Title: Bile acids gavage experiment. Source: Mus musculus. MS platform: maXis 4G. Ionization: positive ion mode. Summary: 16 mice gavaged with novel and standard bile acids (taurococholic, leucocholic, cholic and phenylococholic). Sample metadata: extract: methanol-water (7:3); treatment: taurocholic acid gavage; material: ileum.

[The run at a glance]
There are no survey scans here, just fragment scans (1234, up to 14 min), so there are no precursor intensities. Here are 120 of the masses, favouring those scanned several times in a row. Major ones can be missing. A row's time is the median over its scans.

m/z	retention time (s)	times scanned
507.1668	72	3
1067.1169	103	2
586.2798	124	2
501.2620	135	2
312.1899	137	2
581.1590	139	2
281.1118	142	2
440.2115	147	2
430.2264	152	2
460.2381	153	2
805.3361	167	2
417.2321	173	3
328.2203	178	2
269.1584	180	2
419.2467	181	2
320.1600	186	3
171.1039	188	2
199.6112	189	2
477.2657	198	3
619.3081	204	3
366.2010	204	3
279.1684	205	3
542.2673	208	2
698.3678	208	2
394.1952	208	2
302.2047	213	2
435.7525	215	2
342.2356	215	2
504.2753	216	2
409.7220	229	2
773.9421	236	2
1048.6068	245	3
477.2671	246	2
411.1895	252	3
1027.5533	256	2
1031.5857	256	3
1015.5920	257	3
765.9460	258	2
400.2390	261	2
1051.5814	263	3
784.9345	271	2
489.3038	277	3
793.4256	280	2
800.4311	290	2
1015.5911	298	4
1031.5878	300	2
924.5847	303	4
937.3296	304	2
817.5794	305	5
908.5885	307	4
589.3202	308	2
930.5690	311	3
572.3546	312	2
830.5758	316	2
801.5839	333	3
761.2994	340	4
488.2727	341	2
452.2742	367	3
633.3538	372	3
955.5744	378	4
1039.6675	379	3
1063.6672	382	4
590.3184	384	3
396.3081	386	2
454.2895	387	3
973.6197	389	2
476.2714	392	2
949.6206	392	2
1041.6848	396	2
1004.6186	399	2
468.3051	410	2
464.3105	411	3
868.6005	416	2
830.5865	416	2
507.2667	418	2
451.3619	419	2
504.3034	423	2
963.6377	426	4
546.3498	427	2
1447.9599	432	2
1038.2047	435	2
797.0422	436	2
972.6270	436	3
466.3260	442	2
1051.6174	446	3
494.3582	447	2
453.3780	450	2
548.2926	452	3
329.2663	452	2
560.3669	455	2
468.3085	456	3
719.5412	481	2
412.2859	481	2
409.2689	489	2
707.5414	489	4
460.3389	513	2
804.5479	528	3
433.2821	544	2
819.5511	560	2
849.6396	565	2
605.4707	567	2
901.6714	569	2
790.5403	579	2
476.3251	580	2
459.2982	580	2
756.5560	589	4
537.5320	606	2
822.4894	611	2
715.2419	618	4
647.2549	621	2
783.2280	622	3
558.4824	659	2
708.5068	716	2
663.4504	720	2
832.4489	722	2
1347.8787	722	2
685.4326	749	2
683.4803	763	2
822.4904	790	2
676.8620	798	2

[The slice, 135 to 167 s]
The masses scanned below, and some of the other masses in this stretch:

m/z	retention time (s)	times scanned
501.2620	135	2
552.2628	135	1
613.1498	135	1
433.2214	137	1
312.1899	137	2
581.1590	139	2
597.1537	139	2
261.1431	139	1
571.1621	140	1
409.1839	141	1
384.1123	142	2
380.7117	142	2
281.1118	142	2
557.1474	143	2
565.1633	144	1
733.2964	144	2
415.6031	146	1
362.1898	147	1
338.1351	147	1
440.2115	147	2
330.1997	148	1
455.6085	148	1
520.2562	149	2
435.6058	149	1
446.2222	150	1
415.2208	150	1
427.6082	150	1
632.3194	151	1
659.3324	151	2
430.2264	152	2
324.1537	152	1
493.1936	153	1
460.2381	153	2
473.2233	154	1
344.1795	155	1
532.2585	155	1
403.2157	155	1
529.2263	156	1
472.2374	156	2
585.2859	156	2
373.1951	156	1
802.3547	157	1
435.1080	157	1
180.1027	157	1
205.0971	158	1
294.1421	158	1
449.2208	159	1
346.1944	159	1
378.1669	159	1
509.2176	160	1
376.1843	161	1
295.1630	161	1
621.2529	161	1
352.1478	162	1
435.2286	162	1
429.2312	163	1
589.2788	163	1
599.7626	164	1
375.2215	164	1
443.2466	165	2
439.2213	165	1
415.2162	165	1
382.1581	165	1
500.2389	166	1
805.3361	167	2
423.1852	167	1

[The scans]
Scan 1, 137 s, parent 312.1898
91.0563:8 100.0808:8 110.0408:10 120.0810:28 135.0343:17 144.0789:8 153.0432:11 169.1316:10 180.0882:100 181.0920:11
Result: Tentative composition C15H26N3O4+. This spectrum alone may not be enough to confirm it.

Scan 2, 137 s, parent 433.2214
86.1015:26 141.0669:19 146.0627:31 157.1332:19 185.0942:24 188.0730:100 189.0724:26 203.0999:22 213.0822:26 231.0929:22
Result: No confident formula. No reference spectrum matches.

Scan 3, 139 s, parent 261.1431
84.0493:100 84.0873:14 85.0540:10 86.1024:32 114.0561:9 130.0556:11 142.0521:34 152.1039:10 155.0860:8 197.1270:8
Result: Tentative composition C11H21N2O5+. Much of the strong signal is not assigned to this ion.

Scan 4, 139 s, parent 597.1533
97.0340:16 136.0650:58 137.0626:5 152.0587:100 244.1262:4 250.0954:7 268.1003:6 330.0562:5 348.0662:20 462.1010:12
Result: Ion C20H26N10O10P+, likely [M+H]+ of C20H25N10O10P; structure open. Likely class: Purine nucleotides.
Ranked candidates for C20H25N10O10P [M+H]+: Nc1ncnc2c1ncn2C1OC(COP(=O)(O)OC2C(CO)OC(n3cnc4c(N)ncnc43)C2O)C(O)C1O (0.20); Nc1ncnc2c1ncn2C1OC(COP(=O)(O)OCC2OC(n3cnc4c(N)ncnc43)C(O)C2O)C(O)C1O (0.11); Nc1ncnc2c1ncn2C1OC(COP(=O)(O)OC2C(O)C(CO)OC2n2cnc3c(N)ncnc32)C(O)C1O (0.07); Nc1ncc2ncn(C3OC(COP(=O)(O)C4C(O)C(CO)OC4n4cnc5c(=O)[nH]c(N)nc54)C(O)C3O)c2n1 (0.05); Nc1nc2c(ncn2C2OC(CO)C(O)C2P(=O)(O)OCC2OC(n3cnc4c(N)ncnc43)C(O)C2O)c(=O)[nH]1 (0.04); other (0.53)

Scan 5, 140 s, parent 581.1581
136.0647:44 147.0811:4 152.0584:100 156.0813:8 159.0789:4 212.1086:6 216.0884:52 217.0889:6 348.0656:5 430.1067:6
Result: Tentative composition C20H26N10O9P+. Likely class: Purine nucleotides.
Annotated peaks: 147.0811 C10H11O+; 156.0813 C11H10N+
Ranked candidates for C20H25N10O9P [M+H]+: Nc1nc2c(ncn2C2CC(O)C(COP(=O)(O)OC3CC(n4cnc5c(N)ncnc54)OC3CO)O2)c(=O)[nH]1 (0.23); Nc1ncc2ncn(C3CC(OP(=O)(O)OCC4OC(n5cnc6c(=O)[nH]c(N)nc65)CC4O)C(CO)O3)c2n1 (0.09); Nc1nc2c(ncn2C2CC(OP(=O)(O)OCC3OC(n4cnc5c(N)ncnc54)CC3O)C(CO)O2)c(=O)[nH]1 (0.05); Nc1nc2c(ncn2C2OC(CO)CC2OP(=O)(O)OCC2OC(n3cnc4c(N)ncnc43)CC2O)c(=O)[nH]1 (0.05); Nc1nc2c(ncn2C2OC(CO)C(O)C2P(=O)(O)OCC2CC(O)C(n3cnc4c(N)ncnc43)O2)c(=O)[nH]1 (0.04); other (0.54)

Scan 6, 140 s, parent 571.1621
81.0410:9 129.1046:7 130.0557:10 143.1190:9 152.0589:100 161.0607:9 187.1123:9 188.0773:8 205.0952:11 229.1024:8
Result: Fragments with one fitting formula: 143.1190 C7H15N2O+. No confident formula. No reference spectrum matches.

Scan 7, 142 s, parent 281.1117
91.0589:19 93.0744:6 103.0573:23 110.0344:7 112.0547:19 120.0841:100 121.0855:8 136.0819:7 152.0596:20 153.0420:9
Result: Ion C13H17N2O5+, likely [M+H]+ of C13H16N2O5; structure open. Much of the strong signal is not assigned to this ion.

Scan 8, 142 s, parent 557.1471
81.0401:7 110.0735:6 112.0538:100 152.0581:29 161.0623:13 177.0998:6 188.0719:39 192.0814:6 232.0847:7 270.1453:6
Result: Tentative composition C19H26N8O10P+. Much of the strong signal is not assigned to this ion.

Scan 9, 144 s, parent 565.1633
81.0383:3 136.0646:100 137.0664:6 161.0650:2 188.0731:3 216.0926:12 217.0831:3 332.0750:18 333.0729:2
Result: Ion C20H26N10O8P+, likely [M+H]+ of C20H25N10O8P; structure open. Likely class: Purine nucleotides.
Annotated peaks: 332.0750 C12H10N7O5+
Ranked candidates for C20H25N10O8P [M+H]+: dApdA, Nc1ncnc2c1ncn2C1CC(O)C(COP(=O)(O)OC2CC(n3cnc4c(N)ncnc43)OC2CO)O1 (0.26); Nc1ncnc2c1ncn2C1CC(O)C(COP(=O)(O)OCC2OC(n3cnc4c(N)ncnc43)CC2O)O1 (0.19); other (0.55)

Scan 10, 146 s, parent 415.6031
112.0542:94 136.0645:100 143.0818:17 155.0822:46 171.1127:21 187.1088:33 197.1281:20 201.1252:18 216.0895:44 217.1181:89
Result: Fragments with one fitting formula: 155.0822 C7H11N2O2+, 143.0818 C6H11N2O2+. No confident formula. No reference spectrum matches.

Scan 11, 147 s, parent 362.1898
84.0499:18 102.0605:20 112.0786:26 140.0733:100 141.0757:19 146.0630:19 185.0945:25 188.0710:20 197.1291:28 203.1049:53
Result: Tentative composition C15H28N3O7+. Much of the strong signal is not assigned to this ion.

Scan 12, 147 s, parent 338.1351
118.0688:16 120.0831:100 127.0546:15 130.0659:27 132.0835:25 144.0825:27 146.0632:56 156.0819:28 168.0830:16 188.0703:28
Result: Fragments with one fitting formula: 156.0819 C11H10N+, 130.0659 C9H8N+, 127.0546 C10H7+. No confident formula. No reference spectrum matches.

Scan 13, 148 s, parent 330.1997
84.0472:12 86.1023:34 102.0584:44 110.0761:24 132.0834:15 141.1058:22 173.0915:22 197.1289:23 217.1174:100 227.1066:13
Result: Tentative composition C15H28N3O5+. This scan alone may not settle the call.

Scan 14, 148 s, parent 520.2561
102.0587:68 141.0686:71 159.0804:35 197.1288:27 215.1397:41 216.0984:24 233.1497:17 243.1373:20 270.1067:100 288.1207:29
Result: Ion C21H38N5O10+, likely [M+H]+ of C21H37N5O10; structure open. This scan alone may not settle the call.
Annotated peaks: 159.0804 C11H11O+; 197.1288 C10H17N2O2+; 215.1397 C10H19N2O3+; 216.0984 C8H14N3O4+; 233.1497 C10H21N2O4+; 243.1373 C14H17N3O+•; 288.1207 C11H18N3O6+

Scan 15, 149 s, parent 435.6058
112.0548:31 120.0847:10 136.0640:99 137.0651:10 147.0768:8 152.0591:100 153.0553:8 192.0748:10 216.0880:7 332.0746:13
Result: Fragments with one fitting formula: 153.0553 C8H9O3+, 147.0768 C5H11N2O3+. No confident formula. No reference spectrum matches.

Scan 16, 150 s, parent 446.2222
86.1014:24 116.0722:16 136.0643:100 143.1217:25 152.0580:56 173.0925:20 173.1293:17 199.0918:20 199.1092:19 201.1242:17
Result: Fragments with one fitting formula: 173.1293 C8H17N2O2+, 173.0925 C7H13N2O3+. No confident formula. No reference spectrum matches.

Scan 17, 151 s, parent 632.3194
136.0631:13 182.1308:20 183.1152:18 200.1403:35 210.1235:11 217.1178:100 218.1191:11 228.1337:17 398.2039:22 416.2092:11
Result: Tentative composition C26H46N7O11+. This spectrum alone may not be enough to confirm it.
Annotated peaks: 136.0631 C5H6N5+; 200.1403 C9H18N3O2+; 210.1235 C8H14N6O+•; 228.1337 C8H16N6O2+•

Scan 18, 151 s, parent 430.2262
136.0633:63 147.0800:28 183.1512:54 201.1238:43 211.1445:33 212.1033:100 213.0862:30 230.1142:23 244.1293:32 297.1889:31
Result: No confident formula. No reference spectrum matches.

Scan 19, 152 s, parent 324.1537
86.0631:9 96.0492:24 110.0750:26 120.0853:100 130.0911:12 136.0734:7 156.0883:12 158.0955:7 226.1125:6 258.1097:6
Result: Composition C15H22N3O5+; not identified further. This scan alone may not settle the call.

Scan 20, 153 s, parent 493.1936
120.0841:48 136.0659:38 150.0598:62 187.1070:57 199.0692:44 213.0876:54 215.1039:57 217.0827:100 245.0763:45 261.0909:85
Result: Tentative composition C27H29N2O7+.
Annotated peaks: 213.0876 C9H13N2O4+; 215.1039 C9H15N2O4+; 217.0827 C8H13N2O5+; 261.0909 C18H13O2+

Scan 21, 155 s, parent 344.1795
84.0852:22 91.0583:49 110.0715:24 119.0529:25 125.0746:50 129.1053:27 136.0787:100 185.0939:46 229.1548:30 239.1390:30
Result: Tentative composition C15H26N3O6+. This ion alone may not settle the call. Much of the strong signal is not assigned to this ion.

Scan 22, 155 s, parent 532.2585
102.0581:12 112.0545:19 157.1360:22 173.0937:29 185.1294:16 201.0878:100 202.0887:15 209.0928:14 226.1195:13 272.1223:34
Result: Tentative composition C22H38N5O10+.
Annotated peaks: 185.1294 C9H17N2O2+; 201.0878 C8H13N2O4+; 209.0928 C10H13N2O3+; 226.1195 C10H16N3O3+
Ranked candidates for C22H37N5O10 [M+H]+: CCC(C)C(N)C(=O)NC(C)C(=O)NC(CCC(=O)O)C(=O)NC(CCC(=O)O)C(=O)NC(C)C(=O)O (0.07); CCC(C)C(NC(=O)C(C)N)C(=O)NC(CCC(=O)O)C(=O)NC(C(=O)NC(C=O)CC(=O)O)C(C)O (0.06); CC(C)CC(N)C(=O)NC(CCC(=O)O)C(=O)NC(CCC(=O)O)C(=O)NC(C)C(=O)NC(C)C(=O)O (in silico) (0.05); CCCC(=O)NC(C)C(=O)NC(CCC(=O)NC(CCCC(N)C(=O)O)C(=O)NC(C)C(=O)O)C(=O)O (0.03); CC(C)CC(NC(=O)C(C)NC(=O)C(CCC(=O)O)NC(=O)C(CCC(=O)O)NC(=O)C(C)N)C(=O)O (in silico) (0.03); other (0.76)

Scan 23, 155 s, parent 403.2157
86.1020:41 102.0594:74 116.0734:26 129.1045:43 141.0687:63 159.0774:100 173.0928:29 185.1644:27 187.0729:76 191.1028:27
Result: Tentative composition C17H31N4O7+.

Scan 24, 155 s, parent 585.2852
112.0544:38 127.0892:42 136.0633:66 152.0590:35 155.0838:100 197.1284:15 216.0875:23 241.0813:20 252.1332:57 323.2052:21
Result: Tentative composition C25H41N6O10+. This scan alone may not settle the call.
Annotated peaks: 136.0633 C7H8N2O+•; 152.0590 C7H8N2O2+•; 197.1284 C10H17N2O2+; 216.0875 C9H14NO5+; 241.0813 C8H11N5O4+•; 323.2052 C11H27N6O5+
Ranked candidates for C25H40N6O10 [M+H]+: CC(C)C(NC(=O)C1CCCN1C(=O)C1CCCN1C(=O)CN)C(=O)NC(CO)C(=O)NC(CCC(=O)O)C(=O)O (in silico) (0.12); other (0.88)

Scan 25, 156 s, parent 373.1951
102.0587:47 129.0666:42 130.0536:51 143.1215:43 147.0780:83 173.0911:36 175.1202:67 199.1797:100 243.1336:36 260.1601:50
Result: Fragments with one fitting formula: 129.0666 C5H9N2O2+. No confident formula. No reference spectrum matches.

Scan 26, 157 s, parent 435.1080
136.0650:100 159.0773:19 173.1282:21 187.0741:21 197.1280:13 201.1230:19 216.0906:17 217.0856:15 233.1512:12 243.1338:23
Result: Fragments with one fitting formula: 159.0773 C6H11N2O3+. No confident formula. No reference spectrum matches.

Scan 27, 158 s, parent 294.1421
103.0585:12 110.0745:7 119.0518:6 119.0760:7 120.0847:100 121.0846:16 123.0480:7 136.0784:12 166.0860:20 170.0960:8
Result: Composition C14H20N3O4+; not identified further. This scan alone may not settle the call. Much of the strong signal is not assigned to this ion.

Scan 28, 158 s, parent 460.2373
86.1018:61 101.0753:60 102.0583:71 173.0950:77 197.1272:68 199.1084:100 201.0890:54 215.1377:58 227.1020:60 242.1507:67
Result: Tentative composition C19H34N5O8+. This scan alone may not settle the call.
Annotated peaks: 173.0950 C10H11N3+•; 197.1272 C8H15N5O+•; 199.1084 C9H15N2O3+; 227.1020 C8H13N5O3+•; 242.1507 C11H20N3O3+

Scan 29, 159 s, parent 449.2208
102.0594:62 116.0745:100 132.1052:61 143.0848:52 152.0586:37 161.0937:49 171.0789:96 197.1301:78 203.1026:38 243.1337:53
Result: Ion C18H33N4O9+, likely [M+H]+ of C18H32N4O9; structure open.

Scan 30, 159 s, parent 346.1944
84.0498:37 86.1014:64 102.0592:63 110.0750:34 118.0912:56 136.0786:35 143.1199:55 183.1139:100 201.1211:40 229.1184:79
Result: Tentative composition C15H28N3O6+. This scan alone may not settle the call. Much of the strong signal is not assigned to this ion.

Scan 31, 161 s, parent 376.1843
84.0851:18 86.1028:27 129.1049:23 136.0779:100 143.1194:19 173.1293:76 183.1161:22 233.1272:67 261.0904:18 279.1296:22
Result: Tentative composition C19H26N3O5+. Much of the strong signal is not assigned to this ion.

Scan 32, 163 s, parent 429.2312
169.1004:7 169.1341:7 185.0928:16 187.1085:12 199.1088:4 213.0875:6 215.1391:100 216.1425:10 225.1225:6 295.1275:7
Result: Ion C19H33N4O7+, likely [M+H]+ of C19H32N4O7; structure open. Likely class: Polypeptides.
Annotated peaks: 169.1341 C9H17N2O+; 185.0928 C8H13N2O3+; 187.1085 C8H15N2O3+; 213.0875 C9H13N2O4+; 215.1391 C10H19N2O3+
Ranked candidates for C19H32N4O7 [M+H]+: CC(C)C(N)C(=O)NC(CC(=O)O)C(=O)N1CCCC1C(=O)NC(C(=O)O)C(C)C (in silico) (0.16); other (0.84)

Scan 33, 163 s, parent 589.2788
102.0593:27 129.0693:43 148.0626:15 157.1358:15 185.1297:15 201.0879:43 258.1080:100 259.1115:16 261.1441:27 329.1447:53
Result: Ion C24H41N6O11+, likely [M+H]+ of C24H40N6O11; structure open. Likely class: Carboxylic acids and derivatives.
Annotated peaks: 148.0626 C6H6N5+; 185.1297 C9H17N2O2+; 201.0879 C8H13N2O4+; 258.1080 C8H14N6O4+•; 329.1447 C12H25O10+

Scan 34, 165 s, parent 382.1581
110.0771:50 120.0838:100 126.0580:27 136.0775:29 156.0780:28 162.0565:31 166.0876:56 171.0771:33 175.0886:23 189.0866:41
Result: Tentative composition C17H24N3O7+.

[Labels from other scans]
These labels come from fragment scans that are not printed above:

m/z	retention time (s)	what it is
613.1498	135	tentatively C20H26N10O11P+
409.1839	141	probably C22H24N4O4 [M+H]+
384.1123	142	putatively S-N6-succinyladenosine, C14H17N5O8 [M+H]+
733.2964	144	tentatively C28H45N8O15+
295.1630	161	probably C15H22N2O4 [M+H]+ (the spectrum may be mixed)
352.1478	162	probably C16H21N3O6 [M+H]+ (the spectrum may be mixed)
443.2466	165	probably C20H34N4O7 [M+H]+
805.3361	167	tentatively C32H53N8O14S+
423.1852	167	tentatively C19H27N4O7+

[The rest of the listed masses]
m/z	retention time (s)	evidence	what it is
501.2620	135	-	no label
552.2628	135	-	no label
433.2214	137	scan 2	no label
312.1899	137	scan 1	tentatively C15H26N3O4+
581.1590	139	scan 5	tentatively C20H26N10O9P+
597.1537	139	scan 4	probably C20H25N10O10P [M+H]+
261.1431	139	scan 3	tentatively C11H21N2O5+ (the spectrum may be mixed)
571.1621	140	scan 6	no label
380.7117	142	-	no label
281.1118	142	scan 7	probably C13H16N2O5 [M+H]+ (the spectrum may be mixed)
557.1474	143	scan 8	tentatively C19H26N8O10P+ (the spectrum may be mixed)
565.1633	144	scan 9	probably C20H25N10O8P [M+H]+
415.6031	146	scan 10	no label
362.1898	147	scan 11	tentatively C15H28N3O7+ (the spectrum may be mixed)
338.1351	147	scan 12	no label
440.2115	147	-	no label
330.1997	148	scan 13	tentatively C15H28N3O5+
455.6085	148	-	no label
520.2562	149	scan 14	probably C21H37N5O10 [M+H]+
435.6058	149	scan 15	no label
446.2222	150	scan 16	no label
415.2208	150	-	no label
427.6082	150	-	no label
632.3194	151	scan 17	tentatively C26H46N7O11+
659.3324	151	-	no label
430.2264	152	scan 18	no label
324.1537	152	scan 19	probably C15H22N3O5+
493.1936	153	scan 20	tentatively C27H29N2O7+
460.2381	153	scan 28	tentatively C19H34N5O8+
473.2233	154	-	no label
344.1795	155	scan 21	tentatively C15H26N3O6+ (the spectrum may be mixed)
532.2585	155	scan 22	tentatively C22H38N5O10+
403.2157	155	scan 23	tentatively C17H31N4O7+
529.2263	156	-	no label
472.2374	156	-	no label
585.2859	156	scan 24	tentatively C25H41N6O10+
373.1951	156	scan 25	no label
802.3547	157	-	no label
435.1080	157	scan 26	no label
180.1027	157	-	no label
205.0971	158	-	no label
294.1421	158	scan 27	probably C14H20N3O4+ (the spectrum may be mixed)
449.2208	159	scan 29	probably C18H32N4O9 [M+H]+
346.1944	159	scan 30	tentatively C15H28N3O6+ (the spectrum may be mixed)
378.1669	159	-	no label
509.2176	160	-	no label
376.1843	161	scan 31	tentatively C19H26N3O5+ (the spectrum may be mixed)
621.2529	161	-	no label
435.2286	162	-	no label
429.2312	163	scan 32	probably C19H32N4O7 [M+H]+
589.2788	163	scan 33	probably C24H40N6O11 [M+H]+
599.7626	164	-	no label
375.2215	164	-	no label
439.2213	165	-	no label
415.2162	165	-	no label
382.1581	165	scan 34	tentatively C17H24N3O7+
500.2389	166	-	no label